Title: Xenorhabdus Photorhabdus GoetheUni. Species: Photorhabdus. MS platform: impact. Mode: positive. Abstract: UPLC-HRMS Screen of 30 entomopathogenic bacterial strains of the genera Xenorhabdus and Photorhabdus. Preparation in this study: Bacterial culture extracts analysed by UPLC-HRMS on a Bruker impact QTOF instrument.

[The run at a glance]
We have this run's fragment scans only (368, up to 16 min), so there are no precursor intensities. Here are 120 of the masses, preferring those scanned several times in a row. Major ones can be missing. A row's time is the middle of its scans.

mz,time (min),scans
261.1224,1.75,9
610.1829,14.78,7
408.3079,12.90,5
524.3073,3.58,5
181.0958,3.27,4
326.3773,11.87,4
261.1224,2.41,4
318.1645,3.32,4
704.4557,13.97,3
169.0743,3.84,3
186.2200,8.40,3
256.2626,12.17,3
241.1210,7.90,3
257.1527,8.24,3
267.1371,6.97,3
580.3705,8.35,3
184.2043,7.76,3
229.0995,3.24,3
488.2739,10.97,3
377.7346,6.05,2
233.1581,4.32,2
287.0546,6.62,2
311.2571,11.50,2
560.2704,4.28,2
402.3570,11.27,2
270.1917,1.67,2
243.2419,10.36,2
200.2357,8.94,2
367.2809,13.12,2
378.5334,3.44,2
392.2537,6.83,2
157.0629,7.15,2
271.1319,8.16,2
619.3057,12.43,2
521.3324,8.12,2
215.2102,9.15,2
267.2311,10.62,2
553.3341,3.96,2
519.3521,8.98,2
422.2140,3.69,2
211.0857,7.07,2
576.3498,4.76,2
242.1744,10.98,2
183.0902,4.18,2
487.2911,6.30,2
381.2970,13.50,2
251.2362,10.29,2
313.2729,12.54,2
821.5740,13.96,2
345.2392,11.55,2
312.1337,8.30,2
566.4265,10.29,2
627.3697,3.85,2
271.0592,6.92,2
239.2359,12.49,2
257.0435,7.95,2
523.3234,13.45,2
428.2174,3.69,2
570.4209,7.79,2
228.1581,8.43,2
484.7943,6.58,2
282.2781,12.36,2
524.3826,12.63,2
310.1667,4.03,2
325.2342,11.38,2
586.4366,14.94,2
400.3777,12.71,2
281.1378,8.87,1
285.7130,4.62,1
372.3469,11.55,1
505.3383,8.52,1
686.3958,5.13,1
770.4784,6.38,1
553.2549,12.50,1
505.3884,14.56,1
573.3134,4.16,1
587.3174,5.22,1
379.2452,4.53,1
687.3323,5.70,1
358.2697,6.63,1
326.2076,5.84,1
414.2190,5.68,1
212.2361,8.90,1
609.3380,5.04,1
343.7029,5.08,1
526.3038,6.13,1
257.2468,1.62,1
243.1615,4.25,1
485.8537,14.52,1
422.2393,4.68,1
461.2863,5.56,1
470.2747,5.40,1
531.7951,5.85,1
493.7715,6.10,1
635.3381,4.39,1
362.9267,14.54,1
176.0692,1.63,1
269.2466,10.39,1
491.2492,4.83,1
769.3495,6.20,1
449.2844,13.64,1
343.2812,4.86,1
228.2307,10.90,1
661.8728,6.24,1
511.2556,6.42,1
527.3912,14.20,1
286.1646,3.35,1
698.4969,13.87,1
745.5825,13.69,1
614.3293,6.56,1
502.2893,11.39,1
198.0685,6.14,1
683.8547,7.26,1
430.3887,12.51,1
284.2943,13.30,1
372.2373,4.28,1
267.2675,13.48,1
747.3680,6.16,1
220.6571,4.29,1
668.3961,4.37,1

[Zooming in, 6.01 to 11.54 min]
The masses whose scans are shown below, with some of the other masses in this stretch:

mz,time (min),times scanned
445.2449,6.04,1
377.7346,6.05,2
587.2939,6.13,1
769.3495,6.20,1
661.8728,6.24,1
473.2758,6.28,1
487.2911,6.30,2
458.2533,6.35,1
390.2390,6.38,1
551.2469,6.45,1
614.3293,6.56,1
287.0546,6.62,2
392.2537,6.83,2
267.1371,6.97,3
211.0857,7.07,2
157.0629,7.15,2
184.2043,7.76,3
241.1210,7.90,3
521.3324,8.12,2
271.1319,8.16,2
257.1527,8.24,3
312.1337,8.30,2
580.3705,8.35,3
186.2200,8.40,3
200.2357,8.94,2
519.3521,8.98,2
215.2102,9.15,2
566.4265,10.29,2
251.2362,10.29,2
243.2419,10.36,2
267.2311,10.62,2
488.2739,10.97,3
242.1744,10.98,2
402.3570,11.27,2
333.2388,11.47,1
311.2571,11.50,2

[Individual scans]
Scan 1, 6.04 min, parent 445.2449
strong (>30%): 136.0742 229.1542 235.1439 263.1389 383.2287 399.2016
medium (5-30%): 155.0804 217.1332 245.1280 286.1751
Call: Losses from the precursor: C2H6O to 399.2016.

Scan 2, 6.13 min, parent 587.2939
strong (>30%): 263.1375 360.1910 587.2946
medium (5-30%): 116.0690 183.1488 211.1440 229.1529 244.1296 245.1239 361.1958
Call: Fragments with one fitting formula: 116.0690 C5H10NO2+.

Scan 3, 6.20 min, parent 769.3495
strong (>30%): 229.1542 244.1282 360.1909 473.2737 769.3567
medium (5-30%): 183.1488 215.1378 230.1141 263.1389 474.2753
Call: C39H50N6NaO9+; most likely C39H50N6O9 as [M+Na]+. No structure assigned. Another ion of the same compound would help confirm this.
Fragment ions: 183.1488: C10H19N2O+

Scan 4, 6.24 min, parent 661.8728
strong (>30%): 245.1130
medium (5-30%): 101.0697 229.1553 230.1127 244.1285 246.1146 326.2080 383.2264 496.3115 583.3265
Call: Fragments with one fitting formula: 101.0697 C4H9N2O+.

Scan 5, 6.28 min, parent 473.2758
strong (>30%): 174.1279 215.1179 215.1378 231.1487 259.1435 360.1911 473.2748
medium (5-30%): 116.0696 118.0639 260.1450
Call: Tentative composition C25H37N4O5+.
Fragment ions: 116.0696: C5H10NO2+; 118.0639: C8H8N+; 174.1279: C12H16N+; 215.1179: C13H15N2O+; 215.1378: C10H19N2O3+; 231.1487: C14H19N2O+; 473.2748: C25H37N4O5+ precursor

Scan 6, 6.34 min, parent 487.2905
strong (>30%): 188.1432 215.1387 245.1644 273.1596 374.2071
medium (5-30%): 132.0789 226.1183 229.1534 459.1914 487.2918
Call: C26H39N4O5+; most likely C26H38N4O5 as [M+H]+. No structure assigned.
Fragment ions: 132.0789: C9H10N+; 188.1432: C13H18N+; 229.1534: C11H21N2O3+; 245.1644: C15H21N2O+; 273.1596: C16H21N2O2+; 487.2918: C26H39N4O5+ precursor

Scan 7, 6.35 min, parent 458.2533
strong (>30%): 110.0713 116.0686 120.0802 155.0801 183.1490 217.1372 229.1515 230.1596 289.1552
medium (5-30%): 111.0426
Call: Fragments with one fitting formula: 120.0802 C8H10N+, 116.0686 C5H10NO2+. Often a marker: 120.0802 (phenylalanine immonium); isomers are possible.

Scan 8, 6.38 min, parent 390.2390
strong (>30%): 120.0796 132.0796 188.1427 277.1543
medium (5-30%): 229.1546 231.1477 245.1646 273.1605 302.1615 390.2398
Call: Tentative composition C21H32N3O4+.
Fragment ions: 120.0796: C8H10N+; 132.0796: C9H10N+; 188.1427: C13H18N+; 231.1477: C14H19N2O+; 245.1646: C15H21N2O+; 302.1615: C20H20N3+

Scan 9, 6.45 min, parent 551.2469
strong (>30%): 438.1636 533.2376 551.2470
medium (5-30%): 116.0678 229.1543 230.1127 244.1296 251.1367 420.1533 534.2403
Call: Candidate ion formulas, none certain: C34H35N2O5+, score 0.17. Losses from the precursor: H2O to 533.2376. Fragments with one fitting formula: 116.0678 C5H10NO2+.

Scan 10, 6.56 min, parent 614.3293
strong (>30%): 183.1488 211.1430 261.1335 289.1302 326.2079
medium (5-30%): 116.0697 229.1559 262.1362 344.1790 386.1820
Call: Tentative composition C30H44N7O7+.
Fragment ions: 116.0697: C5H10NO2+; 183.1488: C10H19N2O+; 211.1430: C11H19N2O2+; 229.1559: C16H21O+; 289.1302: C19H17N2O+; 386.1820: C19H24N5O4+

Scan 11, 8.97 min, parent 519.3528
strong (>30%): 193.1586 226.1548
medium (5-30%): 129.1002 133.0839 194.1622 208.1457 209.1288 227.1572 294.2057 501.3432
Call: C28H47N4O5+; most likely C28H46N4O5 as [M+H]+. No structure assigned.
Fragment ions: 129.1002: C6H13N2O+; 193.1586: C13H21O+; 294.2057: C17H28NO3+; 501.3432: C28H45N4O4+ (loss of H2O)
Candidates, with the chance of each: CC(C)CCCCCC=CC=CC(=O)NC(C(=O)NC1CCCCNC(=O)C=CC(C)NC1=O)C(C)O as [M+H]+: 0.43; CC(C)CCCCCC=CC=CC(=O)NC(C(=O)NC1CC(O)CCNC(=O)CCC(C)NC1=O)C(C)O as [M+H-H2O]+: 0.06; none of these: 0.51

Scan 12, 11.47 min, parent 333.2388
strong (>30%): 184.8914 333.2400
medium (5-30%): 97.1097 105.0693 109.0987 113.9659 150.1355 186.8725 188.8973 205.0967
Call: The ion is C19H34NaO3+. Another ion of the same compound would help confirm this. Much of the strong signal is not assigned to this ion.

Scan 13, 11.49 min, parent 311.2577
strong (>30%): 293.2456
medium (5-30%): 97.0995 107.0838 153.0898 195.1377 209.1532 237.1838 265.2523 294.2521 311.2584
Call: The ion is C19H35O3+.
Fragment ions: 97.0995: C7H13+; 107.0838: C8H11+; 153.0898: C9H13O2+; 195.1377: C12H19O2+; 209.1532: C13H21O2+; 237.1838: C15H25O2+ (loss of C4H10O); 265.2523: C18H33O+ (loss of CH2O2); 293.2456: C19H33O2+ (loss of H2O); 311.2584: C19H35O3+ precursor

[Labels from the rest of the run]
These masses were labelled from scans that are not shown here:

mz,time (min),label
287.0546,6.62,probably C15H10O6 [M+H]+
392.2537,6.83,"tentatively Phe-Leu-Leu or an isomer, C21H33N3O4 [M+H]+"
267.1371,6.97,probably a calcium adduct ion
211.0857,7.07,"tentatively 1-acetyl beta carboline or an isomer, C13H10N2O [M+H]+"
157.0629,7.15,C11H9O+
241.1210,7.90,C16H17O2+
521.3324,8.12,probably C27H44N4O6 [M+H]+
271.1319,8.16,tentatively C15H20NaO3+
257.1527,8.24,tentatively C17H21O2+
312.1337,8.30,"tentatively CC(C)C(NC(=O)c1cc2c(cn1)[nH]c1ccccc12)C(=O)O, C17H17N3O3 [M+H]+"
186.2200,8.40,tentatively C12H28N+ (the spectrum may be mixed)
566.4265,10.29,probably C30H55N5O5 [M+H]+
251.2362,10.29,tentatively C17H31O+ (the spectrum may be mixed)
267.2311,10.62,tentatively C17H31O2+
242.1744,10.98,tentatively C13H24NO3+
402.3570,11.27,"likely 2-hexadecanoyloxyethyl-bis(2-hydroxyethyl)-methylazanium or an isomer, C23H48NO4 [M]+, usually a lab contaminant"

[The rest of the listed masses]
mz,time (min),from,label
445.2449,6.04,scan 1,unknown
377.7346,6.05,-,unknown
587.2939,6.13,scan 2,unknown
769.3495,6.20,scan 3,probably C39H50N6O9 [M+Na]+
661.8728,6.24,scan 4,unknown
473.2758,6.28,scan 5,tentatively C25H37N4O5+
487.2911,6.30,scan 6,probably C26H38N4O5 [M+H]+
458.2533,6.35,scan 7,unknown
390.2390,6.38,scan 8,tentatively C21H32N3O4+
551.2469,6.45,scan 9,unknown
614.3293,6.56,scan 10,tentatively C30H44N7O7+
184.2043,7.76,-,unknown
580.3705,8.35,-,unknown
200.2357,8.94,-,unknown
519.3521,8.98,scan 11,probably C28H46N4O5 [M+H]+
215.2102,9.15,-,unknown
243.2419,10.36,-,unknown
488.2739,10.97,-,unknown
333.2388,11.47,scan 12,probably C19H34NaO3+ (the spectrum may be mixed)
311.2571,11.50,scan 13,C19H35O3+